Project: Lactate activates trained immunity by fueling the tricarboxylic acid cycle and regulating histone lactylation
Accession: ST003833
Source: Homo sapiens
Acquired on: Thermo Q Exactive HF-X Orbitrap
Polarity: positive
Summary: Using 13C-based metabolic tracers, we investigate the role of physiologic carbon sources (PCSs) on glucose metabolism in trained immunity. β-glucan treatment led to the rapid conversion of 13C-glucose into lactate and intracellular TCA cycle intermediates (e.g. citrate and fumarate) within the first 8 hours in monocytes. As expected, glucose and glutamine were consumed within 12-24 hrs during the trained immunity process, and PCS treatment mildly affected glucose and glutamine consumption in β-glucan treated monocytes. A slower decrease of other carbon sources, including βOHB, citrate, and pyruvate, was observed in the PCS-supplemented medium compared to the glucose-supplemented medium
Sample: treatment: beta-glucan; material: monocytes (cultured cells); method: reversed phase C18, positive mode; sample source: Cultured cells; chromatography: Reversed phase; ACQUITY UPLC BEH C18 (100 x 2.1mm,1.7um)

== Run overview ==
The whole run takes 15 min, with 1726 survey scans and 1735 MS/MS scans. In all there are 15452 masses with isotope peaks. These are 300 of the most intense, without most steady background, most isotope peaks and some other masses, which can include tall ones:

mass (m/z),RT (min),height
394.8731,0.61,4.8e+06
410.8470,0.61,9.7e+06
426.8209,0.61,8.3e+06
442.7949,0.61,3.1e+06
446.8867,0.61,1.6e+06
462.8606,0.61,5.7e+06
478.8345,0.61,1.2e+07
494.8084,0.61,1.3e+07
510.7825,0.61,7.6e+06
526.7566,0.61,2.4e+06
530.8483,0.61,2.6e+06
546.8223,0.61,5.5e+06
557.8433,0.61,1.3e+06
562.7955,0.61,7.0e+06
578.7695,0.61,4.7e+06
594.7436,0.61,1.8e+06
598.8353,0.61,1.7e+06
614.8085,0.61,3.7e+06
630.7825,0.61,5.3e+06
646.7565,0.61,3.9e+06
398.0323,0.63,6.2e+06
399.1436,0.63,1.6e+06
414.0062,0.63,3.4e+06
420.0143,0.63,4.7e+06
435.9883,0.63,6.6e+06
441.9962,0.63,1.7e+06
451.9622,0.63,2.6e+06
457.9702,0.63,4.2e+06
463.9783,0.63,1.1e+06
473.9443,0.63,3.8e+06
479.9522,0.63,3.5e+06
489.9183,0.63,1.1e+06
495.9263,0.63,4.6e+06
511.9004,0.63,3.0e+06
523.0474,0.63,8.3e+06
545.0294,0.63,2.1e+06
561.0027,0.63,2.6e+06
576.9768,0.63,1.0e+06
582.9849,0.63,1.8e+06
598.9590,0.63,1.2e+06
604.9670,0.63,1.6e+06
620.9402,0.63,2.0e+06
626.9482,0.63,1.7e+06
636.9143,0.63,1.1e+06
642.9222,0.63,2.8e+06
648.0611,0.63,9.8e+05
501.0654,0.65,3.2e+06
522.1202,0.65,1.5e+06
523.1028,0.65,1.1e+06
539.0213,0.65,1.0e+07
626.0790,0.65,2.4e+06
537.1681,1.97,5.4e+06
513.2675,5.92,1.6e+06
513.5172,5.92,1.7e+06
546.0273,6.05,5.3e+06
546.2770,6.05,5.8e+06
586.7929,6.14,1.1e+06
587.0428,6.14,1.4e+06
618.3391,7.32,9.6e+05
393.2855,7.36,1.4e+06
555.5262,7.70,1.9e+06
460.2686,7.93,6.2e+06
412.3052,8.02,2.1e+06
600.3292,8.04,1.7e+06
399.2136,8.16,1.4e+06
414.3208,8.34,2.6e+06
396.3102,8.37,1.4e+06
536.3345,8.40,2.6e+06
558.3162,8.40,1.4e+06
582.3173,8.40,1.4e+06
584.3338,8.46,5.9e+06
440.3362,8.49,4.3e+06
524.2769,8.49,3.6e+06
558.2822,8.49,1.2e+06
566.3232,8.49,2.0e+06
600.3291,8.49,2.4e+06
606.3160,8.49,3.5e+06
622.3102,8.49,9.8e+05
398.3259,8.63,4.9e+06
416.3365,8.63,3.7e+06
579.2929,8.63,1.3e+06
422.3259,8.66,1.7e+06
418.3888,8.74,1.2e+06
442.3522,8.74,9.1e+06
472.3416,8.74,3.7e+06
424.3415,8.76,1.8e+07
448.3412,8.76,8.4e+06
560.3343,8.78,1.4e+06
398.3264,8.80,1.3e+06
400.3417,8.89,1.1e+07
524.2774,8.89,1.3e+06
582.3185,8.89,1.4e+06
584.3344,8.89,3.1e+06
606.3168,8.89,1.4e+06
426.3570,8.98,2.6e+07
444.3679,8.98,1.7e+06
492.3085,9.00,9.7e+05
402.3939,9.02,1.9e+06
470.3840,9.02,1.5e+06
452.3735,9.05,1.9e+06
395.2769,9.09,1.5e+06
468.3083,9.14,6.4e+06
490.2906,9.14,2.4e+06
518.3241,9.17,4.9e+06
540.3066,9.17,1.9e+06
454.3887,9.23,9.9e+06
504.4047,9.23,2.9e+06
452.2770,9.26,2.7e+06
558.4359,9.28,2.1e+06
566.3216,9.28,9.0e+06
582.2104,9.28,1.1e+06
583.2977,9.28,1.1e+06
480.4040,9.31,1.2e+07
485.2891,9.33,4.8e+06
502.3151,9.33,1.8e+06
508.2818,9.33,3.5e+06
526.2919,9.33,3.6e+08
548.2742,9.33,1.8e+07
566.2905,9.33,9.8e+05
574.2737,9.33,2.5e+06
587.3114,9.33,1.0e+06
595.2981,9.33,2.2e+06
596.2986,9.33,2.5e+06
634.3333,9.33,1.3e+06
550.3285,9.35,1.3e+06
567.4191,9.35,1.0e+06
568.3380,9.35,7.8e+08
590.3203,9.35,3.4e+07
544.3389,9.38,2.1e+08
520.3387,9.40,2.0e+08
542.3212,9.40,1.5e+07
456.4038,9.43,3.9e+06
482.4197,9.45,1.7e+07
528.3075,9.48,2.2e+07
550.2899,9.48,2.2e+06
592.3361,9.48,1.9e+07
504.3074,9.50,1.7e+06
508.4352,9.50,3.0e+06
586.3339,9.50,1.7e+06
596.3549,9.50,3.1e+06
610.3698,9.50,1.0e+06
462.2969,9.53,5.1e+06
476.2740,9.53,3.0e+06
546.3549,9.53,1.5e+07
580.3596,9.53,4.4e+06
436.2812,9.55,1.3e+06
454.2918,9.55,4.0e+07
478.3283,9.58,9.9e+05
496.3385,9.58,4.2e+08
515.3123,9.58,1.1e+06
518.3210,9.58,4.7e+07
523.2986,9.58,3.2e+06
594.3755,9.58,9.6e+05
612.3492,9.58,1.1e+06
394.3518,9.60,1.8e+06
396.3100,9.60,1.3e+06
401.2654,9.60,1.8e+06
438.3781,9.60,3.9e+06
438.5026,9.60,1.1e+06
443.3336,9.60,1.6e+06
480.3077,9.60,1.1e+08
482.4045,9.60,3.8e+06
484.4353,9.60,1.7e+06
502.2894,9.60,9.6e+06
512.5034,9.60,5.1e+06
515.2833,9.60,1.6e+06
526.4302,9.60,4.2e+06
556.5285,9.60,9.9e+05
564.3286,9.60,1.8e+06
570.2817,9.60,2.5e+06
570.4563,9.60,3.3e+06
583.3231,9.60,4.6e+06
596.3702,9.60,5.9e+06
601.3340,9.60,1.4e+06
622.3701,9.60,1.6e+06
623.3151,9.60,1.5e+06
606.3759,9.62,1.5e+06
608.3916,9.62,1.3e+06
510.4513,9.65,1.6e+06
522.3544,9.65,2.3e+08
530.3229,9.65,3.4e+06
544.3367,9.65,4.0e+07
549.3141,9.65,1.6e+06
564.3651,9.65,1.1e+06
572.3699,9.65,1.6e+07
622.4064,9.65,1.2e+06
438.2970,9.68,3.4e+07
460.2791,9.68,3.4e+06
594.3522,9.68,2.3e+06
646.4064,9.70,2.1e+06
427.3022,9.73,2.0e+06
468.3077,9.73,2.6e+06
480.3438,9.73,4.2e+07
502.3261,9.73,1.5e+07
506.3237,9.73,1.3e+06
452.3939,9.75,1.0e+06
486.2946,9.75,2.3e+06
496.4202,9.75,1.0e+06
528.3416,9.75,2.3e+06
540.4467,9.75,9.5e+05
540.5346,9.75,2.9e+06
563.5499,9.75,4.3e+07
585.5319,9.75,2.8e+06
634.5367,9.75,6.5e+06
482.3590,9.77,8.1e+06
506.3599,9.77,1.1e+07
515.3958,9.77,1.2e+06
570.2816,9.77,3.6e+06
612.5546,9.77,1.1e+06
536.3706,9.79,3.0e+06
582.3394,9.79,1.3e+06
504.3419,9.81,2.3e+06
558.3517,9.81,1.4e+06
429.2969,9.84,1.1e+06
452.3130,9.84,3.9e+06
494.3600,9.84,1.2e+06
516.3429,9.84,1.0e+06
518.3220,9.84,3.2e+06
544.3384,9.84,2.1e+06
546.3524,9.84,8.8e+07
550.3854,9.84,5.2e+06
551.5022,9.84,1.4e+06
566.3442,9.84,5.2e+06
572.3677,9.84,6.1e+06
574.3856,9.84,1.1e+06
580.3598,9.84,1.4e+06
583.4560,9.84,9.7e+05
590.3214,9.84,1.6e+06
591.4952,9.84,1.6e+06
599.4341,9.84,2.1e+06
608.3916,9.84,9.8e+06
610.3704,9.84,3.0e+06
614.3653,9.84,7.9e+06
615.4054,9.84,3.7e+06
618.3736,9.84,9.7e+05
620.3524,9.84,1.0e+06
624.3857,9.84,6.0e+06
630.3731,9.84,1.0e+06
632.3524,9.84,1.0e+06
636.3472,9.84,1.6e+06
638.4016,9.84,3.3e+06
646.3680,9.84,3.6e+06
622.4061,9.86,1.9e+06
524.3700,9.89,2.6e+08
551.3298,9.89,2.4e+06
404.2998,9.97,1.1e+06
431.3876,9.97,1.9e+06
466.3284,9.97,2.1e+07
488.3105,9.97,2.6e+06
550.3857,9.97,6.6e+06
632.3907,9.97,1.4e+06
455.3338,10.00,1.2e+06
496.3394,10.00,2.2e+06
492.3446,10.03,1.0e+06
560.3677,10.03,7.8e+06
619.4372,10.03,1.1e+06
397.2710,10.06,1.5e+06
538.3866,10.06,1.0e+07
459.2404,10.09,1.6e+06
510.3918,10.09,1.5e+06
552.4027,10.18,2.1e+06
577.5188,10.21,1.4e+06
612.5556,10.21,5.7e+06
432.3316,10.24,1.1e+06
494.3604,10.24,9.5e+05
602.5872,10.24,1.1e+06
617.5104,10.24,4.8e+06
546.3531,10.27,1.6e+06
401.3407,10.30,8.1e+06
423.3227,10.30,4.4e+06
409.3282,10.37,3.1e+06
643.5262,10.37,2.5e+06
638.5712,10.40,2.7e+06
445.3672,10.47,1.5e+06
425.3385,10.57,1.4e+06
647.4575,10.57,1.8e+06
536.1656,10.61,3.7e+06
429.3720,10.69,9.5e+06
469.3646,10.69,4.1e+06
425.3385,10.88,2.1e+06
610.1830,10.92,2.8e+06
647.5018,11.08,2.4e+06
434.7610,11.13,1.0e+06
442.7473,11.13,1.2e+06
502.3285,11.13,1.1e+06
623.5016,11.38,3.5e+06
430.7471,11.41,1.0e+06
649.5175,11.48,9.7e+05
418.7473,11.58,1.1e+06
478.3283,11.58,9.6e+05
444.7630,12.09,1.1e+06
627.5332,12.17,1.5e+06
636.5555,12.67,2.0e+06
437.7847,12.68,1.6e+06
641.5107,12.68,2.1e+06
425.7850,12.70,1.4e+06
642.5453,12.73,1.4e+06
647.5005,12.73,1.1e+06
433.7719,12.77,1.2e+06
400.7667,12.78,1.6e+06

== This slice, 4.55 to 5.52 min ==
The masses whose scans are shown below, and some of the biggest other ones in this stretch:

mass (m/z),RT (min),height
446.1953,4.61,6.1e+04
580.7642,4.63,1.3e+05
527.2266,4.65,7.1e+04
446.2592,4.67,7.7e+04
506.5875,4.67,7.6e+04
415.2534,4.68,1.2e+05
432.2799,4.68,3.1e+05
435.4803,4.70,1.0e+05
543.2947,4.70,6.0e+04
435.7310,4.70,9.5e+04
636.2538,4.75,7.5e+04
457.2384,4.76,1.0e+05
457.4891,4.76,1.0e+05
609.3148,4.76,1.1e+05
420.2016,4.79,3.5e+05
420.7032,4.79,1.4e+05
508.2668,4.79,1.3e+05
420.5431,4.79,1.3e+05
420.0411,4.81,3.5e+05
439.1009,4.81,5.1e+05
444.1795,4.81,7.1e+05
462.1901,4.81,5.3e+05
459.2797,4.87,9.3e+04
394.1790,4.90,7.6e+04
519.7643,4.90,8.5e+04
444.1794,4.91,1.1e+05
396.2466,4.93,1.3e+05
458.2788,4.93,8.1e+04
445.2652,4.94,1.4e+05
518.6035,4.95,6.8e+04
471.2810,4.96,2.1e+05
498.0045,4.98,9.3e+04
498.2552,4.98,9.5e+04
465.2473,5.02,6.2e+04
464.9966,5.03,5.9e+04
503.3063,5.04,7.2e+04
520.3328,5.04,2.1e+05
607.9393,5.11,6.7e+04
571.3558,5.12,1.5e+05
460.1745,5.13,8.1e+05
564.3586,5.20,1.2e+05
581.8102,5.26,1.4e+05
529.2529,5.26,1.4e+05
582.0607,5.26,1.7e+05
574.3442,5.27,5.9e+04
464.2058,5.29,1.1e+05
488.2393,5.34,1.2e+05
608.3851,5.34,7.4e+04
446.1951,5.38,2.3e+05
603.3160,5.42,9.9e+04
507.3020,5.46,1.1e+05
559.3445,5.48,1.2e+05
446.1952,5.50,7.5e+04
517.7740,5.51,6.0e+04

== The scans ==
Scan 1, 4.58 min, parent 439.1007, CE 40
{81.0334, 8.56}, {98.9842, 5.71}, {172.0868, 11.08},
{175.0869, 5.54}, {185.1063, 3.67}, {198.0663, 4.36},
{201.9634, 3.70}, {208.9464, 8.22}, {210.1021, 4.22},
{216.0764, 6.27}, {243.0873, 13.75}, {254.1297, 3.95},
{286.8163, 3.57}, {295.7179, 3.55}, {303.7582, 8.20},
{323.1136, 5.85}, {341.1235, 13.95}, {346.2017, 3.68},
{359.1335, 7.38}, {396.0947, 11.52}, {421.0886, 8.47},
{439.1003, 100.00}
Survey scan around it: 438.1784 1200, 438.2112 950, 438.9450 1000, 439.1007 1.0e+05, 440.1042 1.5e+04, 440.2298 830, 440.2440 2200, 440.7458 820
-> Ion C17H20N4O8P+, likely [M+H]+ of C17H19N4O8P; structure open.
Peak formulas, by exact mass:
- m/z 81.0334 C5H5O+
- m/z 98.9842 H4O4P+
- m/z 172.0868 C10H10N3+
- m/z 175.0869 C10H11N2O+
- m/z 185.1063 C12H13N2+
- m/z 198.0663 C11H8N3O+
- m/z 210.1021 C13H12N3+
- m/z 216.0764 C11H10N3O2+
- m/z 243.0873 C12H11N4O2+
- m/z 254.1297 C15H16N3O+
- m/z 341.1235 C17H17N4O4+ (loss of H3PO4)
- m/z 359.1335 C17H19N4O5+ (loss of HPO3)
- m/z 396.0947 C16H19N3O7P+ (loss of HNCO)
- m/z 439.1003 C17H20N4O8P+ (precursor)
Possible structures for C17H19N4O8P [M+H]+ (probability):
- Cc1cc2nc3c(O)nc(=O)nc-3n(CC(O)C(O)C3COP(=O)(O)O3)c2cc1C 14%
- other 86%

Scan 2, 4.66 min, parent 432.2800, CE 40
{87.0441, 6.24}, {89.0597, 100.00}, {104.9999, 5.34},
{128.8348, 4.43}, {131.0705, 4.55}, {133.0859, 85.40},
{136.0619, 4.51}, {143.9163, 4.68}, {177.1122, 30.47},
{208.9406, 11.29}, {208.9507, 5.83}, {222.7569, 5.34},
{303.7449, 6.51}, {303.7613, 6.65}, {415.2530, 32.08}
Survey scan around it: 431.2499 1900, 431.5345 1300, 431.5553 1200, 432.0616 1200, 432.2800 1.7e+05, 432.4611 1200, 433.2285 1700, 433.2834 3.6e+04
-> [M+NH4]+ of C18H38O10, probably Nonaethylene glycol, OCCOCCOCCOCCOCCOCCOCCOCCOCCO. Class: Organooxygen compounds.
Peak formulas, by exact mass:
- m/z 87.0441 C4H7O2+
- m/z 89.0597 C4H9O2+
- m/z 131.0705 C6H11O3+
- m/z 133.0859 C6H13O3+
- m/z 177.1122 C8H17O4+
- m/z 415.2530 C18H39O10+ (loss of NH3)
Possible structures for C18H38O10 [M+NH4]+ (probability):
- Nonaethylene glycol, OCCOCCOCCOCCOCCOCCOCCOCCOCCO 86%
- other 14%

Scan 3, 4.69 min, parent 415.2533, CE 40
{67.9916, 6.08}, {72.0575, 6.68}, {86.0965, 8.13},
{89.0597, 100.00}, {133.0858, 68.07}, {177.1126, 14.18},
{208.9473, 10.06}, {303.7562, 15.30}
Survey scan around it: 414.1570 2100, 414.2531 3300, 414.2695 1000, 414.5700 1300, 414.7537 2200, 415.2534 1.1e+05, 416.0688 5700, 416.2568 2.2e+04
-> Appears at about the same time as scan 2, and together they fit one molecule, C18H38O10, as [M+NH4]+ there and [M+H]+ here. [M+H]+ of C18H38O10, probably Nonaethylene glycol, OCCOCCOCCOCCOCCOCCOCCOCCOCCO. Class: Organooxygen compounds.
Peak formulas, by exact mass:
- m/z 89.0597 C4H9O2+
- m/z 133.0858 C6H13O3+
- m/z 177.1126 C8H17O4+
Possible structures for C18H38O10 [M+H]+ (probability):
- Nonaethylene glycol, OCCOCCOCCOCCOCCOCCOCCOCCOCCO 90%
- other 10%

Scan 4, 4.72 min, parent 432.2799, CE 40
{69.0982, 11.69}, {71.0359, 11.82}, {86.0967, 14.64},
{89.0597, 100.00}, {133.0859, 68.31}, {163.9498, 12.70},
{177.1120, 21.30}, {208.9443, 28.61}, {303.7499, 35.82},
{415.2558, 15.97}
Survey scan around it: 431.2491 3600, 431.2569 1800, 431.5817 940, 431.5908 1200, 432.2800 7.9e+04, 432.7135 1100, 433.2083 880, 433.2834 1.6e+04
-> [M+NH4]+ of C18H38O10, probably Nonaethylene glycol, OCCOCCOCCOCCOCCOCCOCCOCCOCCO. Class: Organooxygen compounds.
Peak formulas, by exact mass:
- m/z 89.0597 C4H9O2+
- m/z 133.0859 C6H13O3+
- m/z 177.1120 C8H17O4+
Possible structures for C18H38O10 [M+NH4]+ (probability):
- Nonaethylene glycol, OCCOCCOCCOCCOCCOCCOCCOCCOCCO 83%
- other 17%

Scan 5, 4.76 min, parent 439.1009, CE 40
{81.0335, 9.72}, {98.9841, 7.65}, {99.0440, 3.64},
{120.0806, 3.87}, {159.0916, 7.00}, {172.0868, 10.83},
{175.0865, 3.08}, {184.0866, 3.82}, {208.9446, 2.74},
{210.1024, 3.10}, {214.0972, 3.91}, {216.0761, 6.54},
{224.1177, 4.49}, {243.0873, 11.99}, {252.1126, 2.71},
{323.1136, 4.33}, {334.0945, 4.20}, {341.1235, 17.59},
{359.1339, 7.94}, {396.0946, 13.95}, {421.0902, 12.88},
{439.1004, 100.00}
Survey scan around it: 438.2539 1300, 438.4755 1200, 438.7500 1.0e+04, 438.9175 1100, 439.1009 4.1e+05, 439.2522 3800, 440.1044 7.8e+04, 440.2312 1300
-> Ion C17H20N4O8P+, likely [M+H]+ of C17H19N4O8P; structure open.
Peak formulas, by exact mass:
- m/z 81.0335 C5H5O+
- m/z 98.9841 H4O4P+
- m/z 99.0440 C5H7O2+
- m/z 120.0806 C8H10N+
- m/z 159.0916 C10H11N2+
- m/z 172.0868 C10H10N3+
- m/z 175.0865 C10H11N2O+
- m/z 184.0866 C11H10N3+
- m/z 210.1024 C13H12N3+
- m/z 214.0972 C12H12N3O+
- m/z 216.0761 C11H10N3O2+
- m/z 224.1177 C14H14N3+
- m/z 252.1126 C15H14N3O+
- m/z 334.0945 C15H17N3O4P+
- m/z 341.1235 C17H17N4O4+ (loss of H3PO4)
- m/z 359.1339 C17H19N4O5+ (loss of HPO3)
- m/z 396.0946 C16H19N3O7P+ (loss of HNCO)
- m/z 421.0902 C17H18N4O7P+ (loss of H2O)
- m/z 439.1004 C17H20N4O8P+ (precursor)
Possible structures for C17H19N4O8P [M+H]+ (probability):
- Cc1cc2nc3c(O)nc(=O)nc-3n(CC(O)C(O)C3COP(=O)(O)O3)c2cc1C 14%
- other 86%

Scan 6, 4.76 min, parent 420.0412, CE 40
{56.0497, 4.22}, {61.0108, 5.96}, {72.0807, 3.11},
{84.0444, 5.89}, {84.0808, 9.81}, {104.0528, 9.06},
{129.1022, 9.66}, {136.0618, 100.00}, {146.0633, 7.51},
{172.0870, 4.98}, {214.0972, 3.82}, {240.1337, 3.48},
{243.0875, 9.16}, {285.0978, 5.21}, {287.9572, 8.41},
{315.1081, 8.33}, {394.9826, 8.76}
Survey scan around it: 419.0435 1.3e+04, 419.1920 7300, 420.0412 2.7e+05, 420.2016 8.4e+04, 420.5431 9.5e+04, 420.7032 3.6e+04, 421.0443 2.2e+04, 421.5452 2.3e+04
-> Reads as multiply charged ion. Another ion of the same compound would help confirm this.

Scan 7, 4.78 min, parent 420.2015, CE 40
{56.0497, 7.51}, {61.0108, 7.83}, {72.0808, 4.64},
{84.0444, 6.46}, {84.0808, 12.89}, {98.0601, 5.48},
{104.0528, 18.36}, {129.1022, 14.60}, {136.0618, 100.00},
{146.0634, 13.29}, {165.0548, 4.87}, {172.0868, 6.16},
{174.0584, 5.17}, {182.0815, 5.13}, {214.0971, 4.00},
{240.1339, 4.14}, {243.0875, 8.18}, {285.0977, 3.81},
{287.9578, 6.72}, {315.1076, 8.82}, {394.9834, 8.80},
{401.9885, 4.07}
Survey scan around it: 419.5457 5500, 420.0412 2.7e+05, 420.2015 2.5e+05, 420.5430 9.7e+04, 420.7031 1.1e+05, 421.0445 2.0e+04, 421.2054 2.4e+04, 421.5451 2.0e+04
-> Reads as multiply charged ion. Another ion of the same compound would help confirm this. The spectrum may be mixed.

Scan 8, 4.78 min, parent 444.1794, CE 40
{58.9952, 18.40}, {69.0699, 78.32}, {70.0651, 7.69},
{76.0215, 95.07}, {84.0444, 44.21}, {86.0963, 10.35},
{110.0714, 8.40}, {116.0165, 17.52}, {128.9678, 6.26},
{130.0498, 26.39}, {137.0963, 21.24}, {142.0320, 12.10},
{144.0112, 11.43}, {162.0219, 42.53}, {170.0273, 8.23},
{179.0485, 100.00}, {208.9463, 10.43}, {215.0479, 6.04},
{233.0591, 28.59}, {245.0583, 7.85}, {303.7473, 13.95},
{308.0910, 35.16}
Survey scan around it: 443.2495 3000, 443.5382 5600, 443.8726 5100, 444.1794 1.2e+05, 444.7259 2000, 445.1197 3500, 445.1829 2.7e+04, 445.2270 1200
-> Ion C19H30N3O7S+, likely [M+H]+ of C19H29N3O7S; structure open.
Peak formulas, by exact mass:
- m/z 58.9952 C2H3S+
- m/z 69.0699 C5H9+
- m/z 70.0651 C4H8N+
- m/z 76.0215 C2H6NS+
- m/z 84.0444 C4H6NO+
- m/z 86.0963 C5H12N+
- m/z 110.0714 C5H8N3+
- m/z 116.0165 C4H6NOS+
- m/z 130.0498 C5H8NO3+
- m/z 137.0963 C9H13O+
- m/z 142.0320 C6H8NOS+
- m/z 144.0112 C5H6NO2S+
- m/z 162.0219 C5H8NO3S+
- m/z 170.0273 C7H8NO2S+
- m/z 215.0479 C8H11N2O3S+
- m/z 245.0583 C9H13N2O4S+
- m/z 308.0910 C10H18N3O6S+
Possible structures for C19H29N3O7S [M+H]+ (probability):
- CCCCC=CC=CC(=O)NC(CCC(=O)NC(CS)C(=O)NCC(=O)O)C(=O)O (in silico) 20%
- other 80%

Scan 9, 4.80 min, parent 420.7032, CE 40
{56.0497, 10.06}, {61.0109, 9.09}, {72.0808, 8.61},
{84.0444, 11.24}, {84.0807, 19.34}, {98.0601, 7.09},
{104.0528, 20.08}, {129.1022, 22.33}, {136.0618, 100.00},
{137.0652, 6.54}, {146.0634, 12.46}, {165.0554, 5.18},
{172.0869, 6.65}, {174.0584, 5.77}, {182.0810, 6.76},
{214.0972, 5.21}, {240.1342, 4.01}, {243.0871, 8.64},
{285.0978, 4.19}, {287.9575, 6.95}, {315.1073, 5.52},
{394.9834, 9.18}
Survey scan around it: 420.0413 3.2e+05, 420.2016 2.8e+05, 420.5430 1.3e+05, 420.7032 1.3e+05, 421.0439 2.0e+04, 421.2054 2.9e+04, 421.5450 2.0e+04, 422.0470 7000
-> Small ions: 172.0869 C10H10N3+, 136.0618 C5H6N5+, 129.1022 C6H13N2O+, 98.0601 C5H8NO+, 84.0807 C5H10N+, 84.0444 C4H6NO+, 72.0808 C4H10N+, 56.0497 C3H6N+. Formula: undetermined. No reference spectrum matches. The spectrum may be mixed.

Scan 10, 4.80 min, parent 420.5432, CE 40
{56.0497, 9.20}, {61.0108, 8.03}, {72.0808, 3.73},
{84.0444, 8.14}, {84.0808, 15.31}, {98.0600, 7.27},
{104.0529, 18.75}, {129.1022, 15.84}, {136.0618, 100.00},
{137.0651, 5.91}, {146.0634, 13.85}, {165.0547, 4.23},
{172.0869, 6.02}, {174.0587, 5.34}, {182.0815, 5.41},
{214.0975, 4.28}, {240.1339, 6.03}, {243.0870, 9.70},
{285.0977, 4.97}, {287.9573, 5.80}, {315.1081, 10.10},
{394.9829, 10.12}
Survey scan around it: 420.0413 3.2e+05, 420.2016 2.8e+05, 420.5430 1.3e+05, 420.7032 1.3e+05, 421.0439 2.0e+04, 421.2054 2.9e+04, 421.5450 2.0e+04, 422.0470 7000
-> Small ions: 172.0869 C10H10N3+, 136.0618 C5H6N5+, 129.1022 C6H13N2O+, 98.0600 C5H8NO+, 84.0808 C5H10N+, 84.0444 C4H6NO+, 56.0497 C3H6N+. Formula: undetermined. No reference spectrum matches. The spectrum may be mixed.

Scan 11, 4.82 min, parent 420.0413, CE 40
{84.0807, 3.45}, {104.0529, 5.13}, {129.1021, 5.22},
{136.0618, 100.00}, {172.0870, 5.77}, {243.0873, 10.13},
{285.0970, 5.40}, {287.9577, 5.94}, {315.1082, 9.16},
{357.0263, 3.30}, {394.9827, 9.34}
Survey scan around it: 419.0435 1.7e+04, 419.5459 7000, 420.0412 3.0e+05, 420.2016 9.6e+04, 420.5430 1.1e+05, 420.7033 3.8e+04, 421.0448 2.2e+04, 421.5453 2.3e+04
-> Reads as multiply charged ion. Another ion of the same compound would help confirm this.

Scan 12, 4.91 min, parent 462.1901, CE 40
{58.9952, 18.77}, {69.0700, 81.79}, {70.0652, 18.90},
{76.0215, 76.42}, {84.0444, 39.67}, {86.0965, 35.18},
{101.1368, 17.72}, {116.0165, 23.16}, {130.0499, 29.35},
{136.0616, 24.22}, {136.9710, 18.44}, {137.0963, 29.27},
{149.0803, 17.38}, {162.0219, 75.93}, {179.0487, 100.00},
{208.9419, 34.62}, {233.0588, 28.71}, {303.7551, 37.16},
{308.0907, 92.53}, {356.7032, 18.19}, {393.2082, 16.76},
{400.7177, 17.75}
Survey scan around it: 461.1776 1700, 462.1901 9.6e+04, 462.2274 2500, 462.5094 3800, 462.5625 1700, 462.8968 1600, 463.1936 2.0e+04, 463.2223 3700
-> Ion C19H32N3O8S+, likely [M+H]+ of C19H31N3O8S; structure open. Class: Carboxylic acids and derivatives.
Peak formulas, by exact mass:
- m/z 58.9952 C2H3S+
- m/z 69.0700 C5H9+
- m/z 70.0652 C4H8N+
- m/z 76.0215 C2H6NS+
- m/z 84.0444 C4H6NO+
- m/z 86.0965 C5H12N+
- m/z 116.0165 C4H6NOS+
- m/z 130.0499 C5H8NO3+
- m/z 137.0963 C9H13O+
- m/z 149.0803 C6H13O4+
- m/z 162.0219 C5H8NO3S+
- m/z 308.0907 C10H18N3O6S+

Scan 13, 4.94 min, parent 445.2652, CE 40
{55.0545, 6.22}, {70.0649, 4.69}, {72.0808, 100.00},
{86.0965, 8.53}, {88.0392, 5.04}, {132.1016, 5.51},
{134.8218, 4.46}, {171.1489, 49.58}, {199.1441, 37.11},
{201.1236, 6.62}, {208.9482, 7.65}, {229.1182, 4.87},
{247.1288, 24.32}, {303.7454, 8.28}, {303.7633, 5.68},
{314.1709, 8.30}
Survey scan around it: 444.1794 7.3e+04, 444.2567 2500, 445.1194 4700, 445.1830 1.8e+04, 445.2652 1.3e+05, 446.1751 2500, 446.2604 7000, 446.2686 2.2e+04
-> Ion C20H37N4O7+, likely [M+H]+ of C20H36N4O7; structure open.
Peak formulas, by exact mass:
- m/z 55.0545 C4H7+
- m/z 70.0649 C4H8N+
- m/z 72.0808 C4H10N+
- m/z 86.0965 C5H12N+
- m/z 88.0392 C3H6NO2+
- m/z 132.1016 C6H14NO2+
- m/z 171.1489 C9H19N2O+
- m/z 199.1441 C10H19N2O2+
- m/z 201.1236 C9H17N2O3+
- m/z 229.1182 C10H17N2O4+
- m/z 247.1288 C10H19N2O5+
- m/z 314.1709 C14H24N3O5+
Possible structures for C20H36N4O7 [M+H]+ (probability):
- CCC(C)C(NC(=O)C(CC(=O)O)NC(=O)C(NC(=O)C(N)C(C)C)C(C)C)C(=O)O (in silico) 9%
- CCC(C)C(NC(=O)C(NC(=O)C(N)C(C)C)C(C)C)C(=O)NC(CC(=O)O)C(=O)O 6%
- CC(C)CC(NC(=O)C(CC(=O)O)NC(=O)C(NC(=O)C(N)C(C)C)C(C)C)C(=O)O (in silico) 5%
- other 80%

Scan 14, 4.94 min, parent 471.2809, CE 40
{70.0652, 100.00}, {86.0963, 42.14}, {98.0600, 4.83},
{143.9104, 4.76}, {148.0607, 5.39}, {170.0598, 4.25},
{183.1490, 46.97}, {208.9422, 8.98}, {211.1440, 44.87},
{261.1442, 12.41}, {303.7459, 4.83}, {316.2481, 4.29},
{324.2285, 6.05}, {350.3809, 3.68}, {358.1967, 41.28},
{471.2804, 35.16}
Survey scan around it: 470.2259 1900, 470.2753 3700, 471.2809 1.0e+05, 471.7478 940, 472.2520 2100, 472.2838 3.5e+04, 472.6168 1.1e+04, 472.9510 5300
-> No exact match. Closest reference: diprotin A, CCC(C)C(N)C(=O)N1CCCC1C(=O)NC(C(=O)O)C(C)CC ([M+H]+ 342.2387), shifted by +129.0426 (+C5H7NO3). So [M+H]+ of C22H38N4O7. Likely change: a glutamyl residue added. The link is tentative.
Peak formulas, by exact mass:
- m/z 70.0652 C4H8N+
- m/z 86.0963 C5H12N+
- m/z 98.0600 C5H8NO+
- m/z 183.1490 C10H19N2O+
- m/z 211.1440 C11H19N2O2+
- m/z 261.1442 C11H21N2O5+
- m/z 358.1967 C16H28N3O6+
- m/z 471.2804 C22H39N4O7+ (precursor)

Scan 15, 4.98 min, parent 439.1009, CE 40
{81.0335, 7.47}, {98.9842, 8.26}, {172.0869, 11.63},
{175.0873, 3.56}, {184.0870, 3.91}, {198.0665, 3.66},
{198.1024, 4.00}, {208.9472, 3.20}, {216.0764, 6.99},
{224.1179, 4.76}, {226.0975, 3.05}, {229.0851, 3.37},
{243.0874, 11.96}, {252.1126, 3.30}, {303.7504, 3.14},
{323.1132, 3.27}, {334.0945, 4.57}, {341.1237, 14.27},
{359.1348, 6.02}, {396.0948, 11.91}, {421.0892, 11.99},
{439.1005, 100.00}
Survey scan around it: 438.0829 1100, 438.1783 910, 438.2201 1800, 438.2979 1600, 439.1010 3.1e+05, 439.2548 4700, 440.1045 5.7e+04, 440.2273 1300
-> Ion C17H20N4O8P+, likely [M+H]+ of C17H19N4O8P; structure open.
Peak formulas, by exact mass:
- m/z 81.0335 C5H5O+
- m/z 98.9842 H4O4P+
- m/z 172.0869 C10H10N3+
- m/z 184.0870 C11H10N3+
- m/z 198.0665 C11H8N3O+
- m/z 198.1024 C12H12N3+
- m/z 216.0764 C11H10N3O2+
- m/z 224.1179 C14H14N3+
- m/z 226.0975 C13H12N3O+
- m/z 243.0874 C12H11N4O2+
- m/z 252.1126 C15H14N3O+
- m/z 334.0945 C15H17N3O4P+
- m/z 341.1237 C17H17N4O4+ (loss of H3PO4)
- m/z 359.1348 C17H19N4O5+ (loss of HPO3)
- m/z 396.0948 C16H19N3O7P+ (loss of HNCO)
- m/z 421.0892 C17H18N4O7P+ (loss of H2O)
- m/z 439.1005 C17H20N4O8P+ (precursor)
Possible structures for C17H19N4O8P [M+H]+ (probability):
- Cc1cc2nc3c(O)nc(=O)nc-3n(CC(O)C(O)C3COP(=O)(O)O3)c2cc1C 14%
- other 86%

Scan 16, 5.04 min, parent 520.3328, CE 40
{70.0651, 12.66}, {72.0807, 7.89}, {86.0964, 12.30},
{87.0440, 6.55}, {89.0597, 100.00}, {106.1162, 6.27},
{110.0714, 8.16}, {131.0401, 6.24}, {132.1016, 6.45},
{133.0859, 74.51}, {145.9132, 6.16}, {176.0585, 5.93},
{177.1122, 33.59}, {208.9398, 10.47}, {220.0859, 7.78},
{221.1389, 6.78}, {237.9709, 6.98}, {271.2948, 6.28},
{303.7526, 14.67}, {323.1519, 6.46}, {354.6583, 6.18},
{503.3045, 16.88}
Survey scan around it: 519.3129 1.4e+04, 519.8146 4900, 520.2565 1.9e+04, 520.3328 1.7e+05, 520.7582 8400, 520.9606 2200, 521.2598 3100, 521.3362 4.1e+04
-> The ion is C22H50NO12+. Class: Organooxygen compounds.
Peak formulas, by exact mass:
- m/z 87.0440 C4H7O2+
- m/z 89.0597 C4H9O2+
- m/z 133.0859 C6H13O3+
- m/z 177.1122 C8H17O4+
- m/z 221.1389 C10H21O5+
- m/z 503.3045 C22H47O12+ (loss of NH3)

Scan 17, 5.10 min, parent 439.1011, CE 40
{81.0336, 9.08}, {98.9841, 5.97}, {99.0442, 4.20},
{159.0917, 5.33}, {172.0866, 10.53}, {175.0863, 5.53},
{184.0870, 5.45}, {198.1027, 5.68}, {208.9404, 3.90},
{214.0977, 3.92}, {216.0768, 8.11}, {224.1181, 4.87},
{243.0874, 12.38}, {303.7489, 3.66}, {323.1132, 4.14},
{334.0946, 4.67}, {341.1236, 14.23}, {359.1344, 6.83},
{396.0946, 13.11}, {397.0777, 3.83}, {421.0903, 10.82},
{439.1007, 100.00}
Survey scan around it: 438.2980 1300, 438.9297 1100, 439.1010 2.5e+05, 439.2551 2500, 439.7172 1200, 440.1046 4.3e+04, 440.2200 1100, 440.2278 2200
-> Ion C17H20N4O8P+, likely [M+H]+ of C17H19N4O8P; structure open.
Peak formulas, by exact mass:
- m/z 81.0336 C5H5O+
- m/z 98.9841 H4O4P+
- m/z 99.0442 C5H7O2+
- m/z 159.0917 C10H11N2+
- m/z 172.0866 C10H10N3+
- m/z 175.0863 C10H11N2O+
- m/z 184.0870 C11H10N3+
- m/z 198.1027 C12H12N3+
- m/z 214.0977 C12H12N3O+
- m/z 216.0768 C11H10N3O2+
- m/z 224.1181 C14H14N3+
- m/z 243.0874 C12H11N4O2+
- m/z 334.0946 C15H17N3O4P+
- m/z 341.1236 C17H17N4O4+ (loss of H3PO4)
- m/z 359.1344 C17H19N4O5+ (loss of HPO3)
- m/z 396.0946 C16H19N3O7P+ (loss of HNCO)
- m/z 421.0903 C17H18N4O7P+ (loss of H2O)
- m/z 439.1007 C17H20N4O8P+ (precursor)
Possible structures for C17H19N4O8P [M+H]+ (probability):
- Cc1cc2nc3c(O)nc(=O)nc-3n(CC(O)C(O)C3COP(=O)(O)O3)c2cc1C 14%
- other 86%

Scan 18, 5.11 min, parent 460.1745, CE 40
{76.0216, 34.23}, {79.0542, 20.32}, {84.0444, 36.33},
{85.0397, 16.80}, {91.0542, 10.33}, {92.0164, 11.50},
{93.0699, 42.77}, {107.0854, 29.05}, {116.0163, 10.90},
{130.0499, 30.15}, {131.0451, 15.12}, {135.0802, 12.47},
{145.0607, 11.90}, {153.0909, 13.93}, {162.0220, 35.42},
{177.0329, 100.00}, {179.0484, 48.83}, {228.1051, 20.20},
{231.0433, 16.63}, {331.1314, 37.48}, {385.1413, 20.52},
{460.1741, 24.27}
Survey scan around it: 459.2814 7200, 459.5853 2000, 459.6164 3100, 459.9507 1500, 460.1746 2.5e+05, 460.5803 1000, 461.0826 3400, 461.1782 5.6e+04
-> Tentative composition C19H30N3O8S+.
Peak formulas, by exact mass:
- m/z 76.0216 C2H6NS+
- m/z 79.0542 C6H7+
- m/z 84.0444 C4H6NO+
- m/z 85.0397 C3H5N2O+
- m/z 91.0542 C7H7+
- m/z 92.0164 C2H6NOS+
- m/z 93.0699 C7H9+
- m/z 107.0854 C8H11+
- m/z 116.0163 C4H6NOS+
- m/z 130.0499 C5H8NO3+
- m/z 131.0451 C4H7N2O3+
- m/z 135.0802 C9H11O+
- m/z 145.0607 C5H9N2O3+
- m/z 153.0909 C9H13O2+
- m/z 162.0220 C5H8NO3S+
- m/z 228.1051 C11H18NO2S+
- m/z 331.1314 C14H23N2O5S+
- m/z 385.1413 C17H25N2O6S+ (loss of C2H5NO2)
- m/z 460.1741 C19H30N3O8S+ (precursor)
Possible structures for C19H29N3O8S [M+H]+ (probability):
- CCC=CC=CC(CC(=O)O)SCC(NC(=O)CCC(N)C(=O)O)C(=O)NCC(=O)O (in silico) 18%
- other 82%

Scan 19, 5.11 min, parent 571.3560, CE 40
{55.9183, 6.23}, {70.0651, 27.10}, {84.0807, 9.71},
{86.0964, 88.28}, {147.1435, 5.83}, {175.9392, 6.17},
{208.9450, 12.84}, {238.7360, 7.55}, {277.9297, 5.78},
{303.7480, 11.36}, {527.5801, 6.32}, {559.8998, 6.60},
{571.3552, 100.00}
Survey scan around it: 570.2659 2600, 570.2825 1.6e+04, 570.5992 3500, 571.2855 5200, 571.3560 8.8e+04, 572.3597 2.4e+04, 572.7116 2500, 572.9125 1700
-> Small ions: 86.0964 C5H12N+, 84.0807 C5H10N+, 70.0651 C4H8N+. Formula: undetermined. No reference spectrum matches.

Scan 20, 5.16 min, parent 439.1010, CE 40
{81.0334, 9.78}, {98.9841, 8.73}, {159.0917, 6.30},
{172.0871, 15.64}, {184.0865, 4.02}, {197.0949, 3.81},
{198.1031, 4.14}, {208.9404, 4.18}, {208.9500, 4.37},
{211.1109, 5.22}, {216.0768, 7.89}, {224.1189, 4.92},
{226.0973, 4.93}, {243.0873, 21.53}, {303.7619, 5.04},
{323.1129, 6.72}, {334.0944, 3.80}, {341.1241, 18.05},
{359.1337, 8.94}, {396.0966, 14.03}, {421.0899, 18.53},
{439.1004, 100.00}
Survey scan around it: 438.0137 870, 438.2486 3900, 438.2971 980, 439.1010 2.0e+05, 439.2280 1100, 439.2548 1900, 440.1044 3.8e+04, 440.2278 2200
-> Ion C17H20N4O8P+, likely [M+H]+ of C17H19N4O8P; structure open.
Peak formulas, by exact mass:
- m/z 81.0334 C5H5O+
- m/z 98.9841 H4O4P+
- m/z 159.0917 C10H11N2+
- m/z 172.0871 C10H10N3+
- m/z 184.0865 C11H10N3+
- m/z 198.1031 C12H12N3+
- m/z 216.0768 C11H10N3O2+
- m/z 226.0973 C13H12N3O+
- m/z 334.0944 C15H17N3O4P+
- m/z 341.1241 C17H17N4O4+ (loss of H3PO4)
- m/z 359.1337 C17H19N4O5+ (loss of HPO3)
- m/z 396.0966 C16H19N3O7P+ (loss of HNCO)
- m/z 421.0899 C17H18N4O7P+ (loss of H2O)
- m/z 439.1004 C17H20N4O8P+ (precursor)
Possible structures for C17H19N4O8P [M+H]+ (probability):
- Cc1cc2nc3c(O)nc(=O)nc-3n(CC(O)C(O)C3COP(=O)(O)O3)c2cc1C 14%
- Cc1cc2nc3c(=O)[nH]c(=O)nc-3n(CC(O)C3OP(=O)(O)OCC3O)c2cc1C (in silico) 5%
- Cc1cc2nc3c(=O)[nH]c(=O)nc-3n(C=CC(O)C(O)COP(=O)(O)O)c2cc1C (in silico) 3%
- other 78%

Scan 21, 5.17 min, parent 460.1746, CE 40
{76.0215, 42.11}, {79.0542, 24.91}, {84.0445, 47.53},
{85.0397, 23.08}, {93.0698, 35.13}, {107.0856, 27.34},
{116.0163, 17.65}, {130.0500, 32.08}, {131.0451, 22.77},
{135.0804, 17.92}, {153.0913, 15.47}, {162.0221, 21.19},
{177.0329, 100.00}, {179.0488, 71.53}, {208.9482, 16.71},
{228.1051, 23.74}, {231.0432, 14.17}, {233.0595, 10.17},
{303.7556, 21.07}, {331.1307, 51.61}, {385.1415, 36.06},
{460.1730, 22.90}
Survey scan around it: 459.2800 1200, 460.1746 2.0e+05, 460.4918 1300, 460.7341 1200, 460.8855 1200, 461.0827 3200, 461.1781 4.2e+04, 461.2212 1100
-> Tentative composition C19H30N3O8S+.
Peak formulas, by exact mass:
- m/z 76.0215 C2H6NS+
- m/z 79.0542 C6H7+
- m/z 84.0445 C4H6NO+
- m/z 85.0397 C3H5N2O+
- m/z 93.0698 C7H9+
- m/z 107.0856 C8H11+
- m/z 116.0163 C4H6NOS+
- m/z 130.0500 C5H8NO3+
- m/z 131.0451 C4H7N2O3+
- m/z 135.0804 C9H11O+
- m/z 153.0913 C9H13O2+
- m/z 162.0221 C5H8NO3S+
- m/z 228.1051 C11H18NO2S+
- m/z 331.1307 C14H23N2O5S+
- m/z 385.1415 C17H25N2O6S+ (loss of C2H5NO2)
- m/z 460.1730 C19H30N3O8S+ (precursor)
Possible structures for C19H29N3O8S [M+H]+ (probability):
- CCC=CC=CC(CC(=O)O)SCC(NC(=O)CCC(N)C(=O)O)C(=O)NCC(=O)O (in silico) 18%
- other 82%

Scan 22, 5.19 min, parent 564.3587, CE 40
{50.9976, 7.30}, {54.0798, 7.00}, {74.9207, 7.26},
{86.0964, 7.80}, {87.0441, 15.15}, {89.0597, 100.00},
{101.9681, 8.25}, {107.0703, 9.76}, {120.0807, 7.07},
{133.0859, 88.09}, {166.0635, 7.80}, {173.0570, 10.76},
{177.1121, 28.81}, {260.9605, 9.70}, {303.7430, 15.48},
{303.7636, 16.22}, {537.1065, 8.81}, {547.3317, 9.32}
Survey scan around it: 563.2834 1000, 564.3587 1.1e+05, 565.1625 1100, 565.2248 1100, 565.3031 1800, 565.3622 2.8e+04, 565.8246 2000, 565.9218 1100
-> [M+NH4]+ of C24H50O13: dodecaethylene glycol, OCCOCCOCCOCCOCCOCCOCCOCCOCCOCCOCCOCCO. Class: Organooxygen compounds.
Peak formulas, by exact mass:
- m/z 87.0441 C4H7O2+
- m/z 89.0597 C4H9O2+
- m/z 107.0703 C4H11O3+
- m/z 133.0859 C6H13O3+
- m/z 177.1121 C8H17O4+
- m/z 547.3317 C24H51O13+ (loss of NH3)
Possible structures for C24H50O13 [M+NH4]+ (probability):
- dodecaethylene glycol, OCCOCCOCCOCCOCCOCCOCCOCCOCCOCCOCCOCCO 93%
- other 7%

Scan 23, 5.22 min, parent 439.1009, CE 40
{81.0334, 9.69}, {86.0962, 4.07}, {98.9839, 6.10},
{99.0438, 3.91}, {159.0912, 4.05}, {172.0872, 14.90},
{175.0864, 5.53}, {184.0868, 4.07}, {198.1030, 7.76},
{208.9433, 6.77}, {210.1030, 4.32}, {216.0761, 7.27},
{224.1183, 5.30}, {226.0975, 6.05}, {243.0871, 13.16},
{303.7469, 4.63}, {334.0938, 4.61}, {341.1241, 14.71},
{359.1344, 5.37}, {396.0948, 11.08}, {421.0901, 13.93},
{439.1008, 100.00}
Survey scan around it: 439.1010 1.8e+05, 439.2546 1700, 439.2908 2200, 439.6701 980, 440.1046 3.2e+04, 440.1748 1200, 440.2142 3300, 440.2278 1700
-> Ion C17H20N4O8P+, likely [M+H]+ of C17H19N4O8P; structure open.
Peak formulas, by exact mass:
- m/z 81.0334 C5H5O+
- m/z 86.0962 C5H12N+
- m/z 98.9839 H4O4P+
- m/z 99.0438 C5H7O2+
- m/z 159.0912 C10H11N2+
- m/z 172.0872 C10H10N3+
- m/z 175.0864 C10H11N2O+
- m/z 184.0868 C11H10N3+
- m/z 198.1030 C12H12N3+
- m/z 210.1030 C13H12N3+
- m/z 216.0761 C11H10N3O2+
- m/z 224.1183 C14H14N3+
- m/z 226.0975 C13H12N3O+
- m/z 334.0938 C15H17N3O4P+
- m/z 341.1241 C17H17N4O4+ (loss of H3PO4)
- m/z 359.1344 C17H19N4O5+ (loss of HPO3)
- m/z 396.0948 C16H19N3O7P+ (loss of HNCO)
- m/z 421.0901 C17H18N4O7P+ (loss of H2O)
- m/z 439.1008 C17H20N4O8P+ (precursor)
Possible structures for C17H19N4O8P [M+H]+ (probability):
- Cc1cc2nc3c(O)nc(=O)nc-3n(CC(O)C(O)C3COP(=O)(O)O3)c2cc1C 14%
- Cc1cc2nc3c(=O)[nH]c(=O)nc-3n(CC(O)C3OP(=O)(O)OCC3O)c2cc1C (in silico) 5%
- Cc1cc2nc3c(=O)[nH]c(=O)nc-3n(C=CC(O)C(O)COP(=O)(O)O)c2cc1C (in silico) 3%
- other 78%

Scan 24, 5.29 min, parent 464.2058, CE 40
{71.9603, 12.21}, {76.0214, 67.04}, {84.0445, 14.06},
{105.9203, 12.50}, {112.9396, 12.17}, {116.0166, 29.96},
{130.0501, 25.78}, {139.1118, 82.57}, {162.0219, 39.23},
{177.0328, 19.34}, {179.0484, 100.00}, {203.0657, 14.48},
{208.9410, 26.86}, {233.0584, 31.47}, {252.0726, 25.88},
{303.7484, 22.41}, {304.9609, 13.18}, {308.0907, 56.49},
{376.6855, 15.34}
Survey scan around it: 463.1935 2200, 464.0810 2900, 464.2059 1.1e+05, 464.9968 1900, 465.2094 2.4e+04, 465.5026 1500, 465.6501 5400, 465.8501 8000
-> Level 3: C19H33N3O8S | [M+H]+ | 4-hydroxynonenal glutathione or isomer | CCCCCC(O)C(CC=O)SCC(NC(=O)CCC(N)C(=O)O)C(=O)NCC(=O)O. (Organic acids and derivatives / Carboxylic acids and derivatives).
Peak formulas, by exact mass:
- m/z 76.0214 C2H6NS+
- m/z 84.0445 C4H6NO+
- m/z 116.0166 C4H6NOS+
- m/z 130.0501 C5H8NO3+
- m/z 139.1118 C9H15O+
- m/z 162.0219 C5H8NO3S+
- m/z 233.0584 C8H13N2O4S+
- m/z 308.0907 C10H18N3O6S+

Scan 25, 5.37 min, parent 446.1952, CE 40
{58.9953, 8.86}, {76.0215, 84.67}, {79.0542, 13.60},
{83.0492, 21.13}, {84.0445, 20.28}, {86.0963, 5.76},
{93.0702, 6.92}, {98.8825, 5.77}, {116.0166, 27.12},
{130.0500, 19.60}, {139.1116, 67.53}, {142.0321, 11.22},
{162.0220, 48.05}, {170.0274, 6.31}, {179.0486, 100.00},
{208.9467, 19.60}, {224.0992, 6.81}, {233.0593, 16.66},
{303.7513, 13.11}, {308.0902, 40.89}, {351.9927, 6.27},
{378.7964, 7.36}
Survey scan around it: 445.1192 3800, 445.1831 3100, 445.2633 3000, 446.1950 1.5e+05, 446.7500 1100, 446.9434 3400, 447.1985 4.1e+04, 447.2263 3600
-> Ion C19H32N3O7S+, likely [M+H]+ of C19H31N3O7S; structure open. Class: Carboxylic acids and derivatives.
Peak formulas, by exact mass:
- m/z 58.9953 C2H3S+
- m/z 76.0215 C2H6NS+
- m/z 79.0542 C6H7+
- m/z 83.0492 C5H7O+
- m/z 84.0445 C4H6NO+
- m/z 86.0963 C5H12N+
- m/z 93.0702 C7H9+
- m/z 116.0166 C4H6NOS+
- m/z 130.0500 C5H8NO3+
- m/z 139.1116 C9H15O+
- m/z 142.0321 C6H8NOS+
- m/z 162.0220 C5H8NO3S+
- m/z 170.0274 C7H8NO2S+
- m/z 308.0902 C10H18N3O6S+
Possible structures (probability):
- GSHNA, CCCCCC1OC(O)CC1SCC(NC(=O)CCC(N)C(=O)O)C(=O)NCC(=O)O as [M+H-H2O]+ 6%
- CCCCC=CC(CC=O)SCC(NC(=O)CCC(N)C(=O)O)C(=O)NCC(=O)O as [M+H]+ 4%
- 4-hydroxynonenal glutathione, CCCCCC(O)C(CC=O)SCC(NC(=O)CCC(N)C(=O)O)C(=O)NCC(=O)O as [M+H-H2O]+ 3%
- other 87%

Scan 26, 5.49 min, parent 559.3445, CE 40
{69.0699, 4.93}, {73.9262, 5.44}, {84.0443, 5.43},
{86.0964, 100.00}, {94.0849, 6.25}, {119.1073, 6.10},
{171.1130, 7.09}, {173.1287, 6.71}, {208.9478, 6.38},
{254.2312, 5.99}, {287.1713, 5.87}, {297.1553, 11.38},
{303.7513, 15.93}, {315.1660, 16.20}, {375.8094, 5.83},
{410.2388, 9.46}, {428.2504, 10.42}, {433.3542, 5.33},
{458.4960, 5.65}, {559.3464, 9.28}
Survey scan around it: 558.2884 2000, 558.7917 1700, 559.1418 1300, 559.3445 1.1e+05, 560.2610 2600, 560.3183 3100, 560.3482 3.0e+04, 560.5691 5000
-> Small ions: 173.1287 C8H17N2O2+, 171.1130 C8H15N2O2+, 119.1073 C6H15O2+, 86.0964 C5H12N+, 84.0443 C4H6NO+. Formula candidates: C23H52N4O9P+ 0.26; C25H47N6O8+ 0.19. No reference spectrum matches.

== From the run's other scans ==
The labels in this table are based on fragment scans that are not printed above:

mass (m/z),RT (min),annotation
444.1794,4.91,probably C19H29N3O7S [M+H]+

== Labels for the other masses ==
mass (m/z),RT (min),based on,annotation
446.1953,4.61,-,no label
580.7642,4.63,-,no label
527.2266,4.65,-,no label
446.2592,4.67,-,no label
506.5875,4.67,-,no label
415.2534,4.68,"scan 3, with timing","probably [M+H]+ of the molecule that gives 432.2799 (likely Nonaethylene glycol), usually a lab contaminant"
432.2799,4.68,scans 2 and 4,"likely Nonaethylene glycol, C18H38O10 [M+NH4]+, usually a lab contaminant"
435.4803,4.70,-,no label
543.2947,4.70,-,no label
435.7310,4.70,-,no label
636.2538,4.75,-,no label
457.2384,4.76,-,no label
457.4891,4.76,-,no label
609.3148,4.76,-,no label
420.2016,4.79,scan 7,probably a multiply charged ion
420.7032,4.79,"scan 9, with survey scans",probably an isotope peak of 420.2016
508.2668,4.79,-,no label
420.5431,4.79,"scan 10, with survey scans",probably an isotope peak of 420.0411
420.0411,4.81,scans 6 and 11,probably a multiply charged ion
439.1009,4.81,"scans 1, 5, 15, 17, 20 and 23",probably C17H19N4O8P [M+H]+
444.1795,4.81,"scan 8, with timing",probably [M+H-H2O]+ of the molecule that gives 462.1901 (C19H31N3O8S)
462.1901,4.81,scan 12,probably C19H31N3O8S [M+H]+
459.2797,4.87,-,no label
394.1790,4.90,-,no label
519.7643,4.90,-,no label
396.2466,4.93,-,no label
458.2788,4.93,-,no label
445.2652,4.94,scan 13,probably C20H36N4O7 [M+H]+
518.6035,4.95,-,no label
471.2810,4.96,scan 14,probably C22H38N4O7 [M+H]+
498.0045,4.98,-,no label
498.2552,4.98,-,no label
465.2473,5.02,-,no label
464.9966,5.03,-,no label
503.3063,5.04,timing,probably an in-source fragment of the molecule that gives 520.3328 (C22H50NO12+)
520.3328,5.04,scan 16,C22H50NO12+
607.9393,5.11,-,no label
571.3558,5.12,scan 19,no label
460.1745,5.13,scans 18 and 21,tentatively C19H30N3O8S+
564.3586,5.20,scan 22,"dodecaethylene glycol, C24H50O13 [M+NH4]+, usually a lab contaminant"
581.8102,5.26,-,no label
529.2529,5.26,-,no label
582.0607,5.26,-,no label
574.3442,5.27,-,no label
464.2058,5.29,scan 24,"tentatively 4-hydroxynonenal glutathione or an isomer, C19H33N3O8S [M+H]+"
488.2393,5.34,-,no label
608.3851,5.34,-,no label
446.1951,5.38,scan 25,probably C19H31N3O7S [M+H]+
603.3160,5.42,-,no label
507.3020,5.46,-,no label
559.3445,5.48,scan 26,no label
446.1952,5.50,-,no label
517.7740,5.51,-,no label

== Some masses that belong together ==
- At 4.68 min, 2 masses probably come from one molecule, likely Nonaethylene glycol (C18H38O10), usually a lab contaminant: 432.2799 [M+NH4]+ and 415.2534 [M+H]+.
- At 4.81 min, 2 masses probably come from one molecule, C19H31N3O8S: 462.1901 [M+H]+ and 444.1795 [M+H-H2O]+.